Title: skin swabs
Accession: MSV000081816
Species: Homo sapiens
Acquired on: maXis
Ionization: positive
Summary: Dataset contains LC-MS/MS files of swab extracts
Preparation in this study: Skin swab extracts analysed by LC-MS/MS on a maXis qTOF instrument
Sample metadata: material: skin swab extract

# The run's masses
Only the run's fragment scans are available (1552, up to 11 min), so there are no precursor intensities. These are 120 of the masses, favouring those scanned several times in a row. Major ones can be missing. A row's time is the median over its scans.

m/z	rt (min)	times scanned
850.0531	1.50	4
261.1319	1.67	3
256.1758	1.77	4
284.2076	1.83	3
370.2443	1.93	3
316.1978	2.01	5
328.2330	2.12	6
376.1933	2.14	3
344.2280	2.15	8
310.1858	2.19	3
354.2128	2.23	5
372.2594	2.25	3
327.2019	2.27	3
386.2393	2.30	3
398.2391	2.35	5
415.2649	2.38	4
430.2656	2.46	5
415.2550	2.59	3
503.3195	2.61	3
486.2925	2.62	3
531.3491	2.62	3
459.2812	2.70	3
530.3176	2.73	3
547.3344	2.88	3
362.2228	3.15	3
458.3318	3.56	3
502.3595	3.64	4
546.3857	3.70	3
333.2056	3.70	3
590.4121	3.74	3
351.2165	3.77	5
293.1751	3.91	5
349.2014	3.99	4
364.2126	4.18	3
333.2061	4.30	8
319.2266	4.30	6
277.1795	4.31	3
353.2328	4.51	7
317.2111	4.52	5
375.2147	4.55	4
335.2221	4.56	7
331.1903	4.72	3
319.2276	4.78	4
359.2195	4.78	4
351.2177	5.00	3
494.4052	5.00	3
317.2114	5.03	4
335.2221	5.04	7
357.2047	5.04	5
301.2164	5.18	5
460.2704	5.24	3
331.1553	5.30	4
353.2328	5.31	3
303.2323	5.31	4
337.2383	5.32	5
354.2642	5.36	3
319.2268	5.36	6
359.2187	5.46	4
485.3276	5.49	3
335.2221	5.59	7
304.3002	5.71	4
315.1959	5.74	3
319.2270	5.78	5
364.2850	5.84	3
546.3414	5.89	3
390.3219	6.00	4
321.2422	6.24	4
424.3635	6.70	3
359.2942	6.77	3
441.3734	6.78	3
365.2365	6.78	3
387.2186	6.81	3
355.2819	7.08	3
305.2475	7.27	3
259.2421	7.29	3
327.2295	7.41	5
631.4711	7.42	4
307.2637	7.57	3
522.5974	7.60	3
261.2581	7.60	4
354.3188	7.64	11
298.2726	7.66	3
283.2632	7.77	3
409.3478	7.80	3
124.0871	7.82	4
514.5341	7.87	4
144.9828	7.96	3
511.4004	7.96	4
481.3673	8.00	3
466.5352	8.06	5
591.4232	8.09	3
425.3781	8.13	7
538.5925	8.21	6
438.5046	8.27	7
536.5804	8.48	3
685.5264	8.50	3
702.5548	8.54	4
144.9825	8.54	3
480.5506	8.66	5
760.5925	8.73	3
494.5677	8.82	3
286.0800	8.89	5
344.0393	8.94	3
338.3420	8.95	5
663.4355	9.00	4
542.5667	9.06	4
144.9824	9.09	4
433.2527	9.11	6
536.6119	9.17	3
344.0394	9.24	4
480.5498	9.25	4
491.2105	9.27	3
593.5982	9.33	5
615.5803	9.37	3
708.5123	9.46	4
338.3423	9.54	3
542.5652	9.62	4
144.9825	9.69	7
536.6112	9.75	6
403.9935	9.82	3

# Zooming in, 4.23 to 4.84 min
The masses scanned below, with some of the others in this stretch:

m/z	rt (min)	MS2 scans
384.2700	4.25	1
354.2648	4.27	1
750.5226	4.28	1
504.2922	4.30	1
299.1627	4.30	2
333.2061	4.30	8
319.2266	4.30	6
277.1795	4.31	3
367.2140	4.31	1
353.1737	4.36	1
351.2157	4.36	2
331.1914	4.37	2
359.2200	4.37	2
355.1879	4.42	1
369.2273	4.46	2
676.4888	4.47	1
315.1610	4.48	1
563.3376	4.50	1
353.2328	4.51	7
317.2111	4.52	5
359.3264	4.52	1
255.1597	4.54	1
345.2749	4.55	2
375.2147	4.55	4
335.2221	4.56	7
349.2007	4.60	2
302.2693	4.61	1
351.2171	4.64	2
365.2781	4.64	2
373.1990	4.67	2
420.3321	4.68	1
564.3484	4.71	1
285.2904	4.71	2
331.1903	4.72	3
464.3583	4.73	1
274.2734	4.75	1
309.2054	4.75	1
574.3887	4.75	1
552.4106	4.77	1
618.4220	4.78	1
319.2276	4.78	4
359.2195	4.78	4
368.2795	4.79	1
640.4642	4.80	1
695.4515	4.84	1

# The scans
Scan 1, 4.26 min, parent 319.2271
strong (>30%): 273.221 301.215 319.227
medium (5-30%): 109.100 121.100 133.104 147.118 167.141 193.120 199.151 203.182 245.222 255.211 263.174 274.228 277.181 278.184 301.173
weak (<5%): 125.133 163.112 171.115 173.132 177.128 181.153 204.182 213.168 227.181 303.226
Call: Ion formula C20H31O3+; adduct and structure open. Confidence 1.00. Likely class: Prenol lipids.
Assigned peaks:
- 109.100 = C8H13+
- 121.100 = C9H13+
- 125.133 = C9H17+
- 147.118 = C11H15+
- 163.112 = C11H15O+
- 167.141 = C11H19O+
- 171.115 = C13H15+
- 173.132 = C13H17+
- 177.128 = C12H17O+
- 193.120 = C12H17O2+
- 227.181 = C17H23+ (loss of C3H8O3)
- 255.211 = C19H27+ (loss of CH2O2 + H2O)
- 273.221 = C19H29O+ (loss of CH2O2)
- 277.181 = C17H25O3+ (loss of C3H6)
- 301.215 = C20H29O2+ (loss of H2O)
- 319.227 = C20H31O3+ (precursor)

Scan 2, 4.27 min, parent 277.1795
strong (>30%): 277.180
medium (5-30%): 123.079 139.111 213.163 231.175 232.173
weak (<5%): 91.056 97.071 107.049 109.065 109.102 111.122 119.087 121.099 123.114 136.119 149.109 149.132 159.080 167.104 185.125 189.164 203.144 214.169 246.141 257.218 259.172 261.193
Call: Ion formula C17H25O3+; adduct and structure open. Confidence 0.98.
Assigned peaks:
- 91.056 = C7H7+
- 107.049 = C7H7O+
- 109.065 = C7H9O+
- 109.102 = C8H13+
- 121.099 = C9H13+
- 123.079 = C8H11O+
- 139.111 = C9H15O+
- 149.132 = C11H17+
- 159.080 = C11H11O+
- 189.164 = C14H21+ (loss of C3H4O3)
- 203.144 = C14H19O+ (loss of C3H6O2)
- 213.163 = C16H21+ (loss of CH2O2 + H2O)
- 231.175 = C16H23O+ (loss of CH2O2)
- 259.172 = C17H23O2+ (loss of H2O)
- 277.180 = C17H25O3+ (precursor)

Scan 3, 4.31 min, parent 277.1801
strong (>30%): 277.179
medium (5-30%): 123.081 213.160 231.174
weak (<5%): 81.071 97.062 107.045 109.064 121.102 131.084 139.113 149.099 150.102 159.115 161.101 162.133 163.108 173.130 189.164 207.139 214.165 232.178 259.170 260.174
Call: Ion C17H25O3+, likely [M+H]+ of C17H24O3; structure open. Confidence 0.95.
Possible structures for C17H24O3 [M+H]+ (probability):
- 13-Keto-8(14)-Podocarpen-18-oic acid, CC1(C(=O)O)CCCC2(C)C3CCC(=O)C=C3CCC12: 0.31
- CC(C)=C1CC(C)(C(=O)O)C23CCCC12CC(=O)CC3: 0.07
- CC1(C(=O)O)CCC2C(CCC3=CC(=O)CCC32C)C1: 0.03
- something else: 0.59
Assigned peaks:
- 81.071 = C6H9+
- 109.064 = C7H9O+
- 121.102 = C9H13+
- 123.081 = C8H11O+
- 131.084 = C10H11+
- 159.115 = C12H15+
- 189.164 = C14H21+ (loss of C3H4O3)
- 207.139 = C13H19O2+ (loss of C4H6O)
- 231.174 = C16H23O+ (loss of CH2O2)
- 259.170 = C17H23O2+ (loss of H2O)
- 277.179 = C17H25O3+ (precursor)

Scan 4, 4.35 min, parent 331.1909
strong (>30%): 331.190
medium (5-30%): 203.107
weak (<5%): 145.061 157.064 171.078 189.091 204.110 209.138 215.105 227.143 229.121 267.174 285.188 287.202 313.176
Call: Ion formula C20H27O4+; adduct and structure open. Confidence 1.00. Likely class: Prenol lipids.
Assigned peaks:
- 157.064 = C11H9O+
- 189.091 = C12H13O2+
- 203.107 = C13H15O2+
- 215.105 = C14H15O2+
- 227.143 = C16H19O+
- 229.121 = C15H17O2+
- 267.174 = C19H23O+ (loss of CH2O2 + H2O)
- 287.202 = C19H27O2+ (loss of CO2)
- 313.176 = C20H25O3+ (loss of H2O)
- 331.190 = C20H27O4+ (precursor)

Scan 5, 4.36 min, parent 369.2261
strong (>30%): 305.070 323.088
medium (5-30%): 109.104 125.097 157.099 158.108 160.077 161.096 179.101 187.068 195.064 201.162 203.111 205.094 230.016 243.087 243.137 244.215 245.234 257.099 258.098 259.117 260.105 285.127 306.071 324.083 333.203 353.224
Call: Ion formula probably C20H33O6+. Another ion of the same compound would help confirm this. Some main peaks are unassigned, so the spectrum may be mixed.

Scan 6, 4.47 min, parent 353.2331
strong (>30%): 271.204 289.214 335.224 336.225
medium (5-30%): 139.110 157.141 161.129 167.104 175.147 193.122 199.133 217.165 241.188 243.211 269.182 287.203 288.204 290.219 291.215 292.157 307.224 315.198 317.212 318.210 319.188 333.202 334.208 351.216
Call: Ion formula C20H33O5+; adduct and structure open. Confidence 0.99.
Assigned peaks:
- 139.110 = C9H15O+
- 175.147 = C13H19+
- 193.122 = C12H17O2+
- 199.133 = C11H19O3+
- 243.211 = C18H27+
- 271.204 = C19H27O+
- 287.203 = C19H27O2+
- 289.214 = C19H29O2+ (loss of CH2O2 + H2O)
- 307.224 = C19H31O3+ (loss of CH2O2)
- 317.212 = C20H29O3+ (loss of 2 H2O)
- 319.188 = C19H27O4+
- 335.224 = C20H31O4+ (loss of H2O)

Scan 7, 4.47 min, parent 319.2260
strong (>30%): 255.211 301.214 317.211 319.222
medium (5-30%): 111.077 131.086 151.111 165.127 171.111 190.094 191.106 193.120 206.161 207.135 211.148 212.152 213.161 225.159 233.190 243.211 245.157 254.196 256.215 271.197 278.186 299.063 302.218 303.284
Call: Ion formula C20H31O3+; adduct and structure open. Confidence 0.99.
Assigned peaks:
- 131.086 = C10H11+
- 151.111 = C10H15O+
- 165.127 = C11H17O+
- 191.106 = C12H15O2+
- 193.120 = C12H17O2+
- 207.135 = C13H19O2+
- 213.161 = C16H21+
- 233.190 = C16H25O+ (loss of C4H6O2)
- 243.211 = C18H27+ (loss of C2H4O3)
- 255.211 = C19H27+ (loss of CH2O2 + H2O)
- 301.214 = C20H29O2+ (loss of H2O)

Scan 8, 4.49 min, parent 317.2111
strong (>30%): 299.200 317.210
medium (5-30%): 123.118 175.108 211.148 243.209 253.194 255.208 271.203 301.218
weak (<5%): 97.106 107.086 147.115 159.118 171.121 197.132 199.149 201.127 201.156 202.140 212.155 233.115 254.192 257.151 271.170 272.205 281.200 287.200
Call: Ion formula C20H29O3+; adduct and structure open. Confidence 0.99.
Assigned peaks:
- 107.086 = C8H11+
- 123.118 = C9H15+
- 159.118 = C12H15+
- 197.132 = C15H17+
- 199.149 = C15H19+
- 201.127 = C14H17O+
- 211.148 = C16H19+
- 233.115 = C14H17O3+ (loss of C6H12)
- 243.209 = C18H27+ (loss of C2H2O3)
- 253.194 = C19H25+ (loss of CH2O2 + H2O)
- 255.208 = C19H27+ (loss of CH2O3)
- 257.151 = C17H21O2+ (loss of C3H8O)
- 271.170 = C18H23O2+ (loss of C2H6O)
- 271.203 = C19H27O+ (loss of CH2O2)
- 287.200 = C19H27O2+ (loss of CH2O)
- 299.200 = C20H27O2+ (loss of H2O)
- 317.210 = C20H29O3+ (precursor)

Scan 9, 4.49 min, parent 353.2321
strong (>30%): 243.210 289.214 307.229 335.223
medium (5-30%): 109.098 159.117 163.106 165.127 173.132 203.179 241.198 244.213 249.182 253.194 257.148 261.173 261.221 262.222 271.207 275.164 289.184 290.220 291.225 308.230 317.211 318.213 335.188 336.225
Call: Ion formula C20H33O5+; adduct and structure open. Confidence 1.00.
Assigned peaks:
- 159.117 = C12H15+
- 165.127 = C11H17O+
- 173.132 = C13H17+
- 203.179 = C15H23+
- 243.210 = C18H27+
- 249.182 = C16H25O2+
- 253.194 = C19H25+
- 261.221 = C18H29O+ (loss of C2H4O4)
- 271.207 = C19H27O+
- 275.164 = C17H23O3+
- 289.214 = C19H29O2+ (loss of CH2O2 + H2O)
- 307.229 = C19H31O3+ (loss of CH2O2)
- 317.211 = C20H29O3+ (loss of 2 H2O)
- 335.223 = C20H31O4+ (loss of H2O)

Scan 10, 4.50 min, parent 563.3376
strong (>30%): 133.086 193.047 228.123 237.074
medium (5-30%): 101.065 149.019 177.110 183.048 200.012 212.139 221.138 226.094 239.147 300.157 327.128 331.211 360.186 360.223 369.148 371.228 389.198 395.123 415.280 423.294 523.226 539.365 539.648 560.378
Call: Ion formula probably C24H47N6O9+. This spectrum alone may not be enough to confirm it. Confidence 0.65.
Assigned peaks:
- 133.086 = C6H13O3+
- 212.139 = C10H18N3O2+
- 327.128 = C8H19N6O8+
- 360.186 = C14H26N5O6+
- 360.223 = C15H30N5O5+

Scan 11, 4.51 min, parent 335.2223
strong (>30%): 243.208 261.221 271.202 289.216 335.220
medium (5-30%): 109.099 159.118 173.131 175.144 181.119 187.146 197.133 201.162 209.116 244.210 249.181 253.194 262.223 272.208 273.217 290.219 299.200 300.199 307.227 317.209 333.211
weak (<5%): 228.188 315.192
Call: Ion formula C20H31O4+; adduct and structure open. Confidence 0.99.
Assigned peaks:
- 109.099 = C8H13+
- 159.118 = C12H15+
- 173.131 = C13H17+
- 201.162 = C15H21+
- 209.116 = C12H17O3+
- 243.208 = C18H27+ (loss of C2H4O4)
- 253.194 = C19H25+
- 261.221 = C18H29O+ (loss of C2H2O3)
- 271.202 = C19H27O+ (loss of CH2O2 + H2O)
- 289.216 = C19H29O2+ (loss of CH2O2)
- 299.200 = C20H27O2+ (loss of 2 H2O)
- 307.227 = C19H31O3+ (loss of CO)
- 317.209 = C20H29O3+ (loss of H2O)
- 335.220 = C20H31O4+ (precursor)

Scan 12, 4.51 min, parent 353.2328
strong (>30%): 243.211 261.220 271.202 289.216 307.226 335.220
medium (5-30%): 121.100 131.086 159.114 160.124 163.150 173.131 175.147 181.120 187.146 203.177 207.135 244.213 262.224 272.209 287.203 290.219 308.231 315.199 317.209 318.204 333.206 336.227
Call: Ion formula C20H33O5+; adduct and structure open. Confidence 1.00.
Assigned peaks:
- 121.100 = C9H13+
- 131.086 = C10H11+
- 173.131 = C13H17+
- 175.147 = C13H19+
- 181.120 = C11H17O2+
- 203.177 = C15H23+
- 243.211 = C18H27+
- 261.220 = C18H29O+ (loss of C2H4O4)
- 271.202 = C19H27O+
- 287.203 = C19H27O2+
- 289.216 = C19H29O2+ (loss of CH2O2 + H2O)
- 307.226 = C19H31O3+ (loss of CH2O2)
- 317.209 = C20H29O3+ (loss of 2 H2O)
- 335.220 = C20H31O4+ (loss of H2O)

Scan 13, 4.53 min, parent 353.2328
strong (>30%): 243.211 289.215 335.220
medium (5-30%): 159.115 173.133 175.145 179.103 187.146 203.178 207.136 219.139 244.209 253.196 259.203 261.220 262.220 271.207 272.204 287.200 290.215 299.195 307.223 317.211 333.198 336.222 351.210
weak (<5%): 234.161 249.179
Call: Ion formula C20H33O5+; adduct and structure open. Confidence 1.00.
Assigned peaks:
- 159.115 = C12H15+
- 173.133 = C13H17+
- 187.146 = C14H19+
- 203.178 = C15H23+
- 207.136 = C13H19O2+
- 219.139 = C14H19O2+
- 243.211 = C18H27+
- 253.196 = C19H25+
- 259.203 = C18H27O+ (loss of C2H6O4)
- 261.220 = C18H29O+ (loss of C2H4O4)
- 271.207 = C19H27O+
- 287.200 = C19H27O2+
- 289.215 = C19H29O2+ (loss of CH2O2 + H2O)
- 307.223 = C19H31O3+ (loss of CH2O2)
- 317.211 = C20H29O3+ (loss of 2 H2O)
- 335.220 = C20H31O4+ (loss of H2O)

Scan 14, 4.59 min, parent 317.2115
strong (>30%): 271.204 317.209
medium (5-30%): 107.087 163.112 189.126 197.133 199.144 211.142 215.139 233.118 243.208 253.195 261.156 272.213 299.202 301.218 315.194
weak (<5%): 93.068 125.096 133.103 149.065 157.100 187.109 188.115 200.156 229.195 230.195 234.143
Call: Ion C20H29O3+, likely [M+H]+ of C20H28O3; structure open. Confidence 0.97.
Possible structures for C20H28O3 [M+H]+ (probability):
- 7-oxo-13-epi-pimara-8,15-dien-18-oic acid, C=CC1(C)CCC2=C(C1)C(=O)CC1C(C)(C(=O)O)CCCC21C: 0.17
- C=CC1(C)CCC2=C(CCC3C(C)(C(=O)O)CCCC23C)C1=O: 0.13
- C=CC1(C)CC2CCC3C(C)(C(=O)O)CCCC3(C)C2=CC1=O: 0.08
- something else: 0.62
Assigned peaks:
- 107.087 = C8H11+
- 125.096 = C8H13O+
- 133.103 = C10H13+
- 157.100 = C12H13+
- 163.112 = C11H15O+
- 189.126 = C13H17O+
- 197.133 = C15H17+
- 229.195 = C17H25+ (loss of C3H4O3)
- 233.118 = C14H17O3+ (loss of C6H12)
- 243.208 = C18H27+ (loss of C2H2O3)
- 253.195 = C19H25+ (loss of CH2O2 + H2O)
- 271.204 = C19H27O+ (loss of CH2O2)
- 299.202 = C20H27O2+ (loss of H2O)
- 317.209 = C20H29O3+ (precursor)

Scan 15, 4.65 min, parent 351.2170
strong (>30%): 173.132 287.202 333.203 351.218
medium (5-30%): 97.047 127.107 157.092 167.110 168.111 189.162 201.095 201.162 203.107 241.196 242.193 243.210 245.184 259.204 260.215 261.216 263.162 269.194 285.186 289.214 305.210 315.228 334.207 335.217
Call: Ion C20H31O5+, likely [M+H]+ of C20H30O5; structure open. Confidence 0.72.
Assigned peaks:
- 173.132 = C13H17+
- 189.162 = C14H21+
- 201.162 = C15H21+
- 203.107 = C13H15O2+
- 241.196 = C18H25+
- 243.210 = C18H27+
- 259.204 = C18H27O+ (loss of C2H4O4)
- 263.162 = C16H23O3+ (loss of C4H8O2)
- 285.186 = C19H25O2+
- 287.202 = C19H27O2+ (loss of CH2O2 + H2O)
- 289.214 = C19H29O2+ (loss of CH2O3)
- 305.210 = C19H29O3+ (loss of CH2O2)
- 333.203 = C20H29O4+ (loss of H2O)
- 351.218 = C20H31O5+ (precursor)

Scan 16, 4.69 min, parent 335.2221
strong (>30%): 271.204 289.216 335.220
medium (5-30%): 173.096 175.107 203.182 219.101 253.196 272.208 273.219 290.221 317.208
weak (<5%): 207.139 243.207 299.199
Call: Ion C20H31O4+, likely [M+H]+ of C20H30O4; structure open. Confidence 0.79.
Assigned peaks:
- 173.096 = C12H13O+
- 207.139 = C13H19O2+
- 219.101 = C13H15O3+
- 253.196 = C19H25+
- 271.204 = C19H27O+ (loss of CH2O2 + H2O)
- 273.219 = C19H29O+ (loss of CH2O3)
- 289.216 = C19H29O2+ (loss of CH2O2)
- 299.199 = C20H27O2+ (loss of 2 H2O)
- 317.208 = C20H29O3+ (loss of H2O)
- 335.220 = C20H31O4+ (precursor)

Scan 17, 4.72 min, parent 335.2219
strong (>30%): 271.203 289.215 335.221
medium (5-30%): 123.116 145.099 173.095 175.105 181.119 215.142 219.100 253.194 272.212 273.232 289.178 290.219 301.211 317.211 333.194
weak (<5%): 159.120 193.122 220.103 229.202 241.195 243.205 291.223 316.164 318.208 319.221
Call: Ion C20H31O4+, likely [M+H]+ of C20H30O4; structure open. Confidence 0.81.
Assigned peaks:
- 123.116 = C9H15+
- 145.099 = C11H13+
- 173.095 = C12H13O+
- 193.122 = C12H17O2+
- 215.142 = C15H19O+
- 219.100 = C13H15O3+
- 241.195 = C18H25+ (loss of C2H6O4)
- 253.194 = C19H25+
- 271.203 = C19H27O+ (loss of CH2O2 + H2O)
- 289.178 = C18H25O3+ (loss of C2H6O)
- 289.215 = C19H29O2+ (loss of CH2O2)
- 317.211 = C20H29O3+ (loss of H2O)
- 335.221 = C20H31O4+ (precursor)

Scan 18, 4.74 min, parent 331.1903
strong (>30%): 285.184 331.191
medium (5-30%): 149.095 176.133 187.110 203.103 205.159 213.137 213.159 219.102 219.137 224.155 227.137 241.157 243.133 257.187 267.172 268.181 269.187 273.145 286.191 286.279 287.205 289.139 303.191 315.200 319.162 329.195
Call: Ion formula C20H27O4+; adduct and structure open. Confidence 0.98.
Possible structures for C20H26O4 [M+H]+ (probability):
- Carnosol, CC(C)c1cc2c(c(O)c1O)C13CCCC(C)(C)C1CC2OC3=O: 0.24
- something else: 0.76
Assigned peaks:
- 149.095 = C10H13O+
- 187.110 = C13H15O+
- 205.159 = C14H21O+
- 219.102 = C13H15O3+
- 219.137 = C14H19O2+
- 241.157 = C17H21O+ (loss of C3H6O3)
- 257.187 = C18H25O+ (loss of C2H2O3)
- 267.172 = C19H23O+ (loss of CH2O2 + H2O)
- 269.187 = C19H25O+ (loss of CH2O3)
- 285.184 = C19H25O2+ (loss of CH2O2)
- 331.191 = C20H27O4+ (precursor)

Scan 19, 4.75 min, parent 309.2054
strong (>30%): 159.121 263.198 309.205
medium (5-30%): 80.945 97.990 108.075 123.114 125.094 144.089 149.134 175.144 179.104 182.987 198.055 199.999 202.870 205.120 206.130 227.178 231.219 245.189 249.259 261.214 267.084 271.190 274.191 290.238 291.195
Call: Ion formula probably C18H29O4+.

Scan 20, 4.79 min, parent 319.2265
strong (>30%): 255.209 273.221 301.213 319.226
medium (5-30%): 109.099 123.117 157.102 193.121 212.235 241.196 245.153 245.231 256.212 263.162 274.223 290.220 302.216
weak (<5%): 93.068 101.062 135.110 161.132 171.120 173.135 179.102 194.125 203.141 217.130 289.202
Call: Ion formula C20H31O3+; adduct and structure open. Confidence 1.00. Likely class: Prenol lipids.
Assigned peaks:
- 93.068 = C7H9+
- 123.117 = C9H15+
- 157.102 = C12H13+
- 161.132 = C12H17+
- 193.121 = C12H17O2+
- 203.141 = C14H19O+
- 241.196 = C18H25+ (loss of C2H6O3)
- 245.153 = C16H21O2+ (loss of C4H10O)
- 255.209 = C19H27+ (loss of CH2O2 + H2O)
- 263.162 = C16H23O3+ (loss of C4H8)
- 273.221 = C19H29O+ (loss of CH2O2)
- 301.213 = C20H29O2+ (loss of H2O)
- 319.226 = C20H31O3+ (precursor)

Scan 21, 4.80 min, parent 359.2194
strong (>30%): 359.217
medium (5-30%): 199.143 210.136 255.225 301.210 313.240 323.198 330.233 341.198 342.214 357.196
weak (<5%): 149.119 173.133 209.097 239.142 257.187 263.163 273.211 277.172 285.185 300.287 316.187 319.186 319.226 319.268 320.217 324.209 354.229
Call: Ion formula C20H32NaO4+; adduct and structure open. Another ion of the same compound would help confirm this. Confidence 0.97.
Assigned peaks:
- 173.133 = C13H17+
- 301.210 = C18H30NaO2+ (loss of C2H2O2)
- 319.186 = C17H28NaO4+ (loss of C3H4)
- 359.217 = C20H32NaO4+ (precursor)

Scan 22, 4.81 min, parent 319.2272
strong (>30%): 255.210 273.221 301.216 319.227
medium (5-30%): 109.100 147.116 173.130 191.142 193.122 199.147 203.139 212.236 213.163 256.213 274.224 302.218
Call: Ion formula C20H31O3+; adduct and structure open. Confidence 1.00. Likely class: Prenol lipids.
Assigned peaks:
- 109.100 = C8H13+
- 147.116 = C11H15+
- 173.130 = C13H17+
- 191.142 = C13H19O+
- 193.122 = C12H17O2+
- 199.147 = C15H19+
- 213.163 = C16H21+
- 255.210 = C19H27+ (loss of CH2O2 + H2O)
- 273.221 = C19H29O+ (loss of CH2O2)
- 301.216 = C20H29O2+ (loss of H2O)
- 319.227 = C20H31O3+ (precursor)

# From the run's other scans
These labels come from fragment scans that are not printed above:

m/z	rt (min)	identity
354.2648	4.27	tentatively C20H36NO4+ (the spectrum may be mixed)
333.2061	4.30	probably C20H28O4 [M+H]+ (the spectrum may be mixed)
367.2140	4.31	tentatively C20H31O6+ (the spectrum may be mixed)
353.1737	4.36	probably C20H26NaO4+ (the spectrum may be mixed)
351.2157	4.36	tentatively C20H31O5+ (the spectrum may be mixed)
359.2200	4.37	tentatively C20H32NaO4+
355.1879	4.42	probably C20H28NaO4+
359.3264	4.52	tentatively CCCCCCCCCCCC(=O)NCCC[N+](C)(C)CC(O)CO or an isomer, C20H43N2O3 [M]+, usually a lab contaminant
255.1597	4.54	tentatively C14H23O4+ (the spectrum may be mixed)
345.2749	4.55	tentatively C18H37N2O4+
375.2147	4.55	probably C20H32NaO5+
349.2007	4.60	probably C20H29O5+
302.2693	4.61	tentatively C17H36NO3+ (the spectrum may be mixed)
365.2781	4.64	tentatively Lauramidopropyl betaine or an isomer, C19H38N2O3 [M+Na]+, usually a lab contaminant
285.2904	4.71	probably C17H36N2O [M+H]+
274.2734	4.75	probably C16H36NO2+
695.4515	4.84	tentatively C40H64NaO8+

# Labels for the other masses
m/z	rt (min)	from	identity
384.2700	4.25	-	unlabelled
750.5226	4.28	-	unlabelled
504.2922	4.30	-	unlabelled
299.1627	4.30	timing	probably [M+Na]+ of the molecule that gives 277.1795 (C17H24O3)
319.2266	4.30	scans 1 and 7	C20H31O3+
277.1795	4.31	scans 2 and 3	probably C17H24O3 [M+H]+
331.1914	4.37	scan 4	C20H27O4+
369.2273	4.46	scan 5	tentatively C20H33O6+ (the spectrum may be mixed)
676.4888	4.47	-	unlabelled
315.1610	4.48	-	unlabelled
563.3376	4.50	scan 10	tentatively C24H47N6O9+
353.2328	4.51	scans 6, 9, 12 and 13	C20H33O5+
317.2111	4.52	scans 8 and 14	probably C20H28O3 [M+H]+
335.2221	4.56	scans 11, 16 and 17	probably C20H30O4 [M+H]+
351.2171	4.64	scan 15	probably C20H30O5 [M+H]+
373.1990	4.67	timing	probably [M+Na]+ of the molecule that gives 351.2171 (C20H30O5)
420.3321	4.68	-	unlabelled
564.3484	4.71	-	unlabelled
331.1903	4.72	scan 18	C20H27O4+
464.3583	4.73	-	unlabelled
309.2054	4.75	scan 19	tentatively C18H29O4+
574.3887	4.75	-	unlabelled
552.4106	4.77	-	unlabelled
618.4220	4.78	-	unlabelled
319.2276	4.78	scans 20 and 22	C20H31O3+
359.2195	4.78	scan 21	probably C20H32NaO4+
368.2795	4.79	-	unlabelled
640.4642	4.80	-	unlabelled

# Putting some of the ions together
- At 4.31 min, 2 masses probably come from one molecule, C17H24O3: 277.1795 [M+H]+ and 299.1627 [M+Na]+.
- At 4.64 min, 2 masses probably come from one molecule, C20H30O5: 351.2171 [M+H]+ and 373.1990 [M+Na]+.